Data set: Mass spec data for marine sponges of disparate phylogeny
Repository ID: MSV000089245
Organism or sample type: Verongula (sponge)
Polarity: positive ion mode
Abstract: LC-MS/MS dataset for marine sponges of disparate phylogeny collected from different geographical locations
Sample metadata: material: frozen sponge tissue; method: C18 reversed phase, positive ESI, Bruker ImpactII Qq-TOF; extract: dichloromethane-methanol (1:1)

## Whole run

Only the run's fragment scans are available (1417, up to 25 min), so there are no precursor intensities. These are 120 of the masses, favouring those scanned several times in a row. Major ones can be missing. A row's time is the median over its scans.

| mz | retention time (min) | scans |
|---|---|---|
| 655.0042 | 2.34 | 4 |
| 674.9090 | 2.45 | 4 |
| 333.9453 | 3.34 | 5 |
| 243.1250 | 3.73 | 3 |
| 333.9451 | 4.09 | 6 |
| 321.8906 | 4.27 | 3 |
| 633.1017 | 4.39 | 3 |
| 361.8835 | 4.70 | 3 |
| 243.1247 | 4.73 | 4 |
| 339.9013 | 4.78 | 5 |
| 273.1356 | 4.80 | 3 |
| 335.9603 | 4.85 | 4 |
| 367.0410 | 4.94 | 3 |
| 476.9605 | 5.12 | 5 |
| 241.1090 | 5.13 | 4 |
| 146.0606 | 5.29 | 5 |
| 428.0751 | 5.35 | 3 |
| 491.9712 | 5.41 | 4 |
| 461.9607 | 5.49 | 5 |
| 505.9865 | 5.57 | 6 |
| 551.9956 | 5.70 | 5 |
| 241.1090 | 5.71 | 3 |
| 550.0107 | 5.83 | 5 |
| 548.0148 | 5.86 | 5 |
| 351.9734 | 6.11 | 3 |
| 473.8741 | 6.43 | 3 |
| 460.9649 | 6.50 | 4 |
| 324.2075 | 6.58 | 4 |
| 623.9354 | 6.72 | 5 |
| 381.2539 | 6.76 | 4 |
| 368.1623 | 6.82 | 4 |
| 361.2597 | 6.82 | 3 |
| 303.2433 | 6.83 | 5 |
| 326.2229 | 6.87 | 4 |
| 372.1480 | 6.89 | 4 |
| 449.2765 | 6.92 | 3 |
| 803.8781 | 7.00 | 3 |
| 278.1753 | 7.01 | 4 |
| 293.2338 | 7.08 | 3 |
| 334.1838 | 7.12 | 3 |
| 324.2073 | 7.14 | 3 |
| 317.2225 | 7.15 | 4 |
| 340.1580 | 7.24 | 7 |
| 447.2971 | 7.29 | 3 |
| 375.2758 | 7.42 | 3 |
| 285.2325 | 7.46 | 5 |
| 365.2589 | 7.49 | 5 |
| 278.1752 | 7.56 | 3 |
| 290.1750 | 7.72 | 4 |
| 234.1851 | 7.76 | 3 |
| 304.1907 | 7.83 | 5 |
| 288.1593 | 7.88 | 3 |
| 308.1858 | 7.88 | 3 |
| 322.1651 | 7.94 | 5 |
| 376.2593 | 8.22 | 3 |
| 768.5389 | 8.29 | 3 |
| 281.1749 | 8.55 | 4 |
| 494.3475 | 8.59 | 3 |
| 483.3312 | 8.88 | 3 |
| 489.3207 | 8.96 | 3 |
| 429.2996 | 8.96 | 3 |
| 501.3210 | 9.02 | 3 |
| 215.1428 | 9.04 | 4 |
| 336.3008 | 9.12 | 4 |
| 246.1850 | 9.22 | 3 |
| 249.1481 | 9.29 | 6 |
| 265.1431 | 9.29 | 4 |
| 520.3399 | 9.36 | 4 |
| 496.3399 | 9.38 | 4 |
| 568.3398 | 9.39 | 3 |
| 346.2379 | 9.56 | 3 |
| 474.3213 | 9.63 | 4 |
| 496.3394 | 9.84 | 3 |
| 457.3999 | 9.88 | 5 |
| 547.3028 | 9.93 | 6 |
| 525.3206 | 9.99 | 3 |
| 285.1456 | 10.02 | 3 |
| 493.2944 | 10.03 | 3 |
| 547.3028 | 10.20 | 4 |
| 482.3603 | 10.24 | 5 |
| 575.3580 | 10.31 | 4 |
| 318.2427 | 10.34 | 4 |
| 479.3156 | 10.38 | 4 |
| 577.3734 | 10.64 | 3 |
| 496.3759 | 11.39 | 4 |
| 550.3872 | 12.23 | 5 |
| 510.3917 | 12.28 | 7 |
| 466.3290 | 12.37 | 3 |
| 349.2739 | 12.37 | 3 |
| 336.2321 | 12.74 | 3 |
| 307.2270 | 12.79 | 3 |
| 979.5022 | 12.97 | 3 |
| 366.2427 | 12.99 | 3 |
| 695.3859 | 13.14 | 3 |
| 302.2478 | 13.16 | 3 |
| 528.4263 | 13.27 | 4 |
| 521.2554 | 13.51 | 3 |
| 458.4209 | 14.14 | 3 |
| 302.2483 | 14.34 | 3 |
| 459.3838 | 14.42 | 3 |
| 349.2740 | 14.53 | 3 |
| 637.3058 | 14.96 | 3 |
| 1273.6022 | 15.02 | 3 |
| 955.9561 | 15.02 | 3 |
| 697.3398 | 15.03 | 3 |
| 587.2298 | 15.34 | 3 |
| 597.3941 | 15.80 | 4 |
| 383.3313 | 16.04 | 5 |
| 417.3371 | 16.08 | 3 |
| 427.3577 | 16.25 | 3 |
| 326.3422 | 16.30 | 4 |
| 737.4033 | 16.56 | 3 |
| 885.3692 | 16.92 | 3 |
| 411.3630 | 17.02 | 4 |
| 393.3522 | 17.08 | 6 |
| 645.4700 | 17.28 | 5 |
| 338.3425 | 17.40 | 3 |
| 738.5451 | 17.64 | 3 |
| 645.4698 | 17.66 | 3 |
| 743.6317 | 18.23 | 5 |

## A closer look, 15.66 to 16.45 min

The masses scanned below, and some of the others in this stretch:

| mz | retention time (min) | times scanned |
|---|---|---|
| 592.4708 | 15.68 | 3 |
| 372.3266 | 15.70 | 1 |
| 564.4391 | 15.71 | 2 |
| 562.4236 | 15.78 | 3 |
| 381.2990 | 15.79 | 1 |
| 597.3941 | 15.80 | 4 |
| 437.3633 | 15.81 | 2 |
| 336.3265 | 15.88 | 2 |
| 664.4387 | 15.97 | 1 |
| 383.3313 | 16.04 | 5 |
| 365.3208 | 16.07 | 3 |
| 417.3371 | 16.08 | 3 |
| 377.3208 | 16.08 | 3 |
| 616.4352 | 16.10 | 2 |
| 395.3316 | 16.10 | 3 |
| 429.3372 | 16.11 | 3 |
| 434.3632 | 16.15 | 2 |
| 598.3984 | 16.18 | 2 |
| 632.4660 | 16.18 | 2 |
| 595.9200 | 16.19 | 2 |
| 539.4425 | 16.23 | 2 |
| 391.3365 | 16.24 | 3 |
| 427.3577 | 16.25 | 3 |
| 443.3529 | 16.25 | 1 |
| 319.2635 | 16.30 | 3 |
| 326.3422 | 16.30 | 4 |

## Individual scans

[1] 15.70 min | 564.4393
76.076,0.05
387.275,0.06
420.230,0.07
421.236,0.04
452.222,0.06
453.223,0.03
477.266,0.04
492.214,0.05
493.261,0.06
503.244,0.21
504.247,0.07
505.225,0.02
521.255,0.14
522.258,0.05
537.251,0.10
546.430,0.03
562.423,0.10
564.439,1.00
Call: Ion formula probably C30H63NO6P+. This scan alone may not settle the call.

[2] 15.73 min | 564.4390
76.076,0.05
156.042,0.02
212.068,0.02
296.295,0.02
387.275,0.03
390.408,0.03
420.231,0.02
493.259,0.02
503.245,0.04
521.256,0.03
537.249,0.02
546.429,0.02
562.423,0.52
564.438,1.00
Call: Ion formula probably C30H63NO6P+.

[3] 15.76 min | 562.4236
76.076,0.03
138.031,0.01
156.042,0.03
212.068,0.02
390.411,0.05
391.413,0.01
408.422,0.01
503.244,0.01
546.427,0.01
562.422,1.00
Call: A weak lead: LPE O-25:2, C30H60NO6P, [M+H]+.
Fragment ions: 562.422 precursor; 390.411 C27H52N+; 212.068 C6H15NO5P+; 156.042 C3H11NO4P+; 138.031 C3H9NO3P+; 76.076 C3H10NO+

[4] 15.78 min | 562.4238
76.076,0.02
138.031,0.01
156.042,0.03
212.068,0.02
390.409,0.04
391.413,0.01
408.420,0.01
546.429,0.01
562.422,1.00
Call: A weak lead: LPE O-25:2, C30H60NO6P, [M+H]+.
Fragment ions: 562.422 precursor; 408.420 C27H54NO+; 390.409 C27H52N+; 212.068 C6H15NO5P+; 156.042 C3H11NO4P+; 138.031 C3H9NO3P+; 76.076 C3H10NO+

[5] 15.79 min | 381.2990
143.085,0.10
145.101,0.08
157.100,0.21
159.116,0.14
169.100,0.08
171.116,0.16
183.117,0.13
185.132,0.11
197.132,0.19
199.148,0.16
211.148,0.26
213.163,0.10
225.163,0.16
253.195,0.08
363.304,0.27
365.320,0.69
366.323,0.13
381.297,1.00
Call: Fragments with one fitting formula: 171.116 C13H15+, 159.116 C12H15+, 145.101 C11H13+, 143.085 C11H11+.

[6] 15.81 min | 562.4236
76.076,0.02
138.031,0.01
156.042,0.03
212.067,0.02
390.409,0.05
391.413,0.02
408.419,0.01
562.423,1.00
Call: A weak lead: LPE O-25:2, C30H60NO6P, [M+H]+.
Fragment ions: 562.423 precursor; 408.419 C27H54NO+; 390.409 C27H52N+; 212.067 C6H15NO5P+; 156.042 C3H11NO4P+; 138.031 C3H9NO3P+; 76.076 C3H10NO+

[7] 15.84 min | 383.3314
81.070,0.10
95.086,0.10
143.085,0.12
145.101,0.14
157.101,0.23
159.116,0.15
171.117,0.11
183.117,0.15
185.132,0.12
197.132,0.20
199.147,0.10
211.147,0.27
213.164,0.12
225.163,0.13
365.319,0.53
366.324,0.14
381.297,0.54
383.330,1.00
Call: The ion is C27H43O+. Likely class: Steroids and steroid derivatives.
Fragment ions: 383.330 precursor; 365.319 C27H41+; 225.163 C17H21+; 213.164 C16H21+; 211.147 C16H19+; 199.147 C15H19+; 197.132 C15H17+; 185.132 C14H17+; 183.117 C14H15+; 171.117 C13H15+; 159.116 C12H15+; 157.101 C12H13+; 145.101 C11H13+; 143.085 C11H11+; 95.086 C7H11+; 81.070 C6H9+
Candidates, with the chance of each: 0.08 CC(C)CCCC(C)C1CC=C2C3=C(CCC21C)C1(C)CCC(O)CC1=CC3 as [M+H]+; 0.06 CC(C)CCCC(C)C1CCC2C3C(O)C=C4CC(O)CCC4(C)C3CC(O)C12C as [M+H-2H2O]+; 0.86 not listed

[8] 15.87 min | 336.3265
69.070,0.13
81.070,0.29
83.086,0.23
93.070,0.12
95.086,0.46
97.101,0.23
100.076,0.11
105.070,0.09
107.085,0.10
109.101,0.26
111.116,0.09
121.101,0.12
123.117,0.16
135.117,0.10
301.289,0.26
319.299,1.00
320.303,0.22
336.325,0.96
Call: A weak lead: FA 22:2 amide, C22H41NO, [M+H]+.
Fragment ions: 336.325 precursor; 319.299 C22H39O+; 301.289 C22H37+; 135.117 C10H15+; 123.117 C9H15+; 121.101 C9H13+; 111.116 C8H15+; 109.101 C8H13+; 107.085 C8H11+; 105.070 C8H9+; 100.076 C5H10NO+; 97.101 C7H13+; 95.086 C7H11+; 93.070 C7H9+; 83.086 C6H11+; 81.070 C6H9+; 69.070 C5H9+

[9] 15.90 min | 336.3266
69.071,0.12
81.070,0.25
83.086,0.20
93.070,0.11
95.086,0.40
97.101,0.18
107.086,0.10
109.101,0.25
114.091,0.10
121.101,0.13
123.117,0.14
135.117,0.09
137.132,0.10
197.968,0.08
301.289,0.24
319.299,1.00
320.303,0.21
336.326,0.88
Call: A weak lead: FA 22:2 amide, C22H41NO, [M+H]+.
Fragment ions: 336.326 precursor; 319.299 C22H39O+; 301.289 C22H37+; 137.132 C10H17+; 135.117 C10H15+; 123.117 C9H15+; 121.101 C9H13+; 114.091 C6H12NO+; 109.101 C8H13+; 107.086 C8H11+; 97.101 C7H13+; 95.086 C7H11+; 93.070 C7H9+; 83.086 C6H11+; 81.070 C6H9+; 69.071 C5H9+

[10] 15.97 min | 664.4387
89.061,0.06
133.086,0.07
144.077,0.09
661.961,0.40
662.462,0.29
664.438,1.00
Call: Fragments with one fitting formula: 144.077 C5H10N3O2+, 133.086 C6H13O3+. Possible markers: 133.086 (polyethylene glycol unit).

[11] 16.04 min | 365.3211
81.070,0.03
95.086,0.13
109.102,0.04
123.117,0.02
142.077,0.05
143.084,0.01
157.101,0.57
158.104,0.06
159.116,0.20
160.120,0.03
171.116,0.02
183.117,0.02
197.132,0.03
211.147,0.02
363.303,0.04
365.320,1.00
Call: Ion formula probably C27H41+.
Fragment ions: 365.320 precursor; 197.132 C15H17+; 183.117 C14H15+; 159.116 C12H15+; 157.101 C12H13+; 109.102 C8H13+; 95.086 C7H11+; 81.070 C6H9+

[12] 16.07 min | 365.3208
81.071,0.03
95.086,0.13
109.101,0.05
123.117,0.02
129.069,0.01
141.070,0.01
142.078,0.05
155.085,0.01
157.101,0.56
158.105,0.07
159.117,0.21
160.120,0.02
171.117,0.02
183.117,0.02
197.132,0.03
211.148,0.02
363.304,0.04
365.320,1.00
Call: Ion formula probably C27H41+.
Fragment ions: 365.320 precursor; 197.132 C15H17+; 159.117 C12H15+; 157.101 C12H13+; 109.101 C8H13+; 95.086 C7H11+; 81.071 C6H9+

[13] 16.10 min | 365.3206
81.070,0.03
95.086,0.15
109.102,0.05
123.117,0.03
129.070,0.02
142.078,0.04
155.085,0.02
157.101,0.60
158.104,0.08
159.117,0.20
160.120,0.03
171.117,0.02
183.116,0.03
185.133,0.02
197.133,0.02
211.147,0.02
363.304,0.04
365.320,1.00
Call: Ion formula probably C27H41+.
Fragment ions: 365.320 precursor; 183.116 C14H15+; 159.117 C12H15+; 157.101 C12H13+; 123.117 C9H15+; 109.102 C8H13+; 95.086 C7H11+; 81.070 C6H9+

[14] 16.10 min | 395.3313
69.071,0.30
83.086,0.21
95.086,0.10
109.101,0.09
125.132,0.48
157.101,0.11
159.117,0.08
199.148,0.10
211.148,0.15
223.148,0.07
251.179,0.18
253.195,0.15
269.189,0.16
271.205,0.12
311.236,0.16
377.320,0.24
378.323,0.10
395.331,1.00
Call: Ion C28H43O+, likely [M+H]+ of C28H42O; structure open. Likely class: Steroids and steroid derivatives.
Fragment ions: 395.331 precursor; 377.320 C28H41+; 311.236 C22H31O+; 271.205 C19H27O+; 269.189 C19H25O+; 253.195 C19H25+; 251.179 C19H23+; 223.148 C17H19+; 211.148 C16H19+; 199.148 C15H19+; 159.117 C12H15+; 157.101 C12H13+; 125.132 C9H17+; 109.101 C8H13+; 95.086 C7H11+; 83.086 C6H11+; 69.071 C5H9+
Candidates, with the chance of each: 0.34 CC(C)C(C)C=CC(C)C1CC=C2C3=C(CCC21C)C1(C)CCC(O)CC1=CC3 as [M+H]+; 0.14 Cerevisterol, CC(C)C(C)C=CC(C)C1CCC2C3=CC(O)C4(O)CC(O)CCC4(C)C3CCC21C as [M+H-2H2O]+; 0.52 not listed

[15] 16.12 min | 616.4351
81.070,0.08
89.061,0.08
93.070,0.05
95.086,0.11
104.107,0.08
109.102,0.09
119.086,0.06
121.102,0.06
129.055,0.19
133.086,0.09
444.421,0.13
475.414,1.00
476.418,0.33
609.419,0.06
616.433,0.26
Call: A weak lead: LPE 28:3, C33H62NO7P, [M+H]+.
Fragment ions: 616.433 precursor; 475.414 C31H55O3+; 444.421 C30H54NO+; 129.055 C6H9O3+; 121.102 C9H13+; 119.086 C9H11+; 109.102 C8H13+; 104.107 C5H14NO+; 95.086 C7H11+; 93.070 C7H9+; 81.070 C6H9+

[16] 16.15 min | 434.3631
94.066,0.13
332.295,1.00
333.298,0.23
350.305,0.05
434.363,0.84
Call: Ion formula probably C27H48NO3+.
Fragment ions: 434.363 precursor; 350.305 C22H40NO2+; 332.295 C22H38NO+; 94.066 C6H8N+

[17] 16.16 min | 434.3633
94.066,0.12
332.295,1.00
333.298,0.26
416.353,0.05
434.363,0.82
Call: Ion formula probably C27H48NO3+.
Fragment ions: 434.363 precursor; 416.353 C27H46NO2+; 332.295 C22H38NO+; 94.066 C6H8N+

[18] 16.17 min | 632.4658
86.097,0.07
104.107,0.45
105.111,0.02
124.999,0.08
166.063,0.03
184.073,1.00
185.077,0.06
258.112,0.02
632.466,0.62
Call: Probably LPC 26:2, C34H66NO7P, as [M+H]+.
Fragment ions: 632.466 precursor; 184.073 C5H15NO4P+; 124.999 C2H6O4P+; 104.107 C5H14NO+; 86.097 C5H12N+

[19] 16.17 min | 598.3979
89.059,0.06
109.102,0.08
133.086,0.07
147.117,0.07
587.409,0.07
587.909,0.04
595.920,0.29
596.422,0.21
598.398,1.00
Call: Fragments with one fitting formula: 133.086 C6H13O3+, 109.102 C8H13+, 89.059 C4H9O2+. Possible markers: 133.086 (polyethylene glycol unit), 89.059 (polyethylene glycol unit).

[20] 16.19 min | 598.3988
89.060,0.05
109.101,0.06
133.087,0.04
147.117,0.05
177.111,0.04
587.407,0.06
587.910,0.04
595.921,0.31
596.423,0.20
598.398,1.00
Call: Fragments with one fitting formula: 147.117 C11H15+, 109.101 C8H13+, 89.060 C4H9O2+. Possible markers: 89.060 (polyethylene glycol unit).

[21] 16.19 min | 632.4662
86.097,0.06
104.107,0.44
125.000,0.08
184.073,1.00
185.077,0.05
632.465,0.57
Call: Probably LPC 26:2, C34H66NO7P, as [M+H]+.
Fragment ions: 632.465 precursor; 184.073 C5H15NO4P+; 125.000 C2H6O4P+; 104.107 C5H14NO+; 86.097 C5H12N+

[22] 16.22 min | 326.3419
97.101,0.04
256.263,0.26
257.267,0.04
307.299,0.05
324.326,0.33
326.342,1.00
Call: Ion C21H44NO+, likely [M+H]+ of C21H43NO; structure open.

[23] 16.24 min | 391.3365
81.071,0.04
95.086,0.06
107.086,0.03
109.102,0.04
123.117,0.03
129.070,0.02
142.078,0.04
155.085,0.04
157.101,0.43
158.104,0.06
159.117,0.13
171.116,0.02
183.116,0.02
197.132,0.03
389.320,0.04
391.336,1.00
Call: Ion formula probably C29H43+. This ion alone may not settle the call.
Fragment ions: 391.336 precursor; 197.132 C15H17+; 183.116 C14H15+; 171.116 C13H15+; 159.117 C12H15+; 157.101 C12H13+; 155.085 C12H11+; 129.070 C10H9+; 123.117 C9H15+; 109.102 C8H13+; 107.086 C8H11+; 95.086 C7H11+; 81.071 C6H9+

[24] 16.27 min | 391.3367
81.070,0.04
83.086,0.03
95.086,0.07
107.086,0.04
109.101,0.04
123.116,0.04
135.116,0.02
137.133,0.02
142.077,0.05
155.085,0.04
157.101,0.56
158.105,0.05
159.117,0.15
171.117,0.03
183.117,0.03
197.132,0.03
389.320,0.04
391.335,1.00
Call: Ion formula probably C29H43+. This ion alone may not settle the call.
Fragment ions: 391.335 precursor; 197.132 C15H17+; 183.117 C14H15+; 171.117 C13H15+; 159.117 C12H15+; 157.101 C12H13+; 155.085 C12H11+; 137.133 C10H17+; 135.116 C10H15+; 123.116 C9H15+; 109.101 C8H13+; 107.086 C8H11+; 95.086 C7H11+; 83.086 C6H11+; 81.070 C6H9+

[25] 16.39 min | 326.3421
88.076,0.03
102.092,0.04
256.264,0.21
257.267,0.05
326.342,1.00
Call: Ion C21H44NO+, likely [M+H]+ of C21H43NO; structure open. Likely class: Fatty Acyls.
Fragment ions: 326.342 precursor; 256.264 C16H34NO+; 102.092 C5H12NO+; 88.076 C4H10NO+
Candidates for C21H43NO [M+H]+, with the chance of each: 0.16 amylamine-C16:0, CCCCCCCCCCCCCCCC(=O)NCCCCC; 0.10 N-(3-methylbutyl)hexadecanamide, CCCCCCCCCCCCCCCC(=O)NCCC(C)C; 0.06 CCCCCCCCCCCCCCCC(=O)NCC(C)CC (in silico); 0.68 not listed

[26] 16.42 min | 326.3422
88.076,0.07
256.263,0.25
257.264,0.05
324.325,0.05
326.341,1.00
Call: Likely amylamine-C16:0, CCCCCCCCCCCCCCCC(=O)NCCCCC or a close isomer (C21H43NO, [M+H]+).
Fragment ions: 326.341 precursor; 256.263 C16H34NO+; 88.076 C4H10NO+
Candidates for C21H43NO [M+H]+, with the chance of each: 0.37 amylamine-C16:0, CCCCCCCCCCCCCCCC(=O)NCCCCC; 0.63 not listed

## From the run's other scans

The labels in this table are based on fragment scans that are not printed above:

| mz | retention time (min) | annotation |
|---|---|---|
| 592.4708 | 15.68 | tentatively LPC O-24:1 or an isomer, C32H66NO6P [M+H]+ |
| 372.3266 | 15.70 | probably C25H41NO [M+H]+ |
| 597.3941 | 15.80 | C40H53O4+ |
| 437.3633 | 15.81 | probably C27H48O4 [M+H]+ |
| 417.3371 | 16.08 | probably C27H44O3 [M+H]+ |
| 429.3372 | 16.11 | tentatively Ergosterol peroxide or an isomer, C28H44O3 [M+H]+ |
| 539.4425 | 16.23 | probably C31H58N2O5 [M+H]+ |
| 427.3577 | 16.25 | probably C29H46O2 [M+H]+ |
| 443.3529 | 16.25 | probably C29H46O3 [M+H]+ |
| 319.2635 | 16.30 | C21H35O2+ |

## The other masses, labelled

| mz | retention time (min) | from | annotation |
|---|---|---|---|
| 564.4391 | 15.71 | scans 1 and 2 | tentatively C30H63NO6P+ |
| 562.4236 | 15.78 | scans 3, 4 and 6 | tentatively LPE O-25:2, C30H60NO6P [M+H]+ |
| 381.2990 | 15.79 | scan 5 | no label |
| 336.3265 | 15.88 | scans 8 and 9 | tentatively FA 22:2 amide, C22H41NO [M+H]+, usually a lab contaminant |
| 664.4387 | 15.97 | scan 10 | no label |
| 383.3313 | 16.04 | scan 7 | C27H43O+ |
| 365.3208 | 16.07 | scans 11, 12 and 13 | tentatively C27H41+ |
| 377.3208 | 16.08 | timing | probably [M+H-H2O]+ of the molecule that gives 395.3316 (C28H42O) |
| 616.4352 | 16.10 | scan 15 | tentatively LPE 28:3, C33H62NO7P [M+H]+ |
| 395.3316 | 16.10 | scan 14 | probably C28H42O [M+H]+ |
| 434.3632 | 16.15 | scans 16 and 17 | tentatively C27H48NO3+ |
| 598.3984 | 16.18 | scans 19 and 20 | no label |
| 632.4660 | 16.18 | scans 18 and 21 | likely LPC 26:2, C34H66NO7P [M+H]+ |
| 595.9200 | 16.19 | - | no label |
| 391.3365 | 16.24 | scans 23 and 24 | tentatively C29H43+ |
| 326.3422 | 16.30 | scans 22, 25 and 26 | likely amylamine-C16:0 or an isomer, C21H43NO [M+H]+, usually a lab contaminant |

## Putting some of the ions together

- At 16.10 min, 2 masses probably come from one molecule, C28H42O: 395.3316 [M+H]+ and 377.3208 [M+H-H2O]+.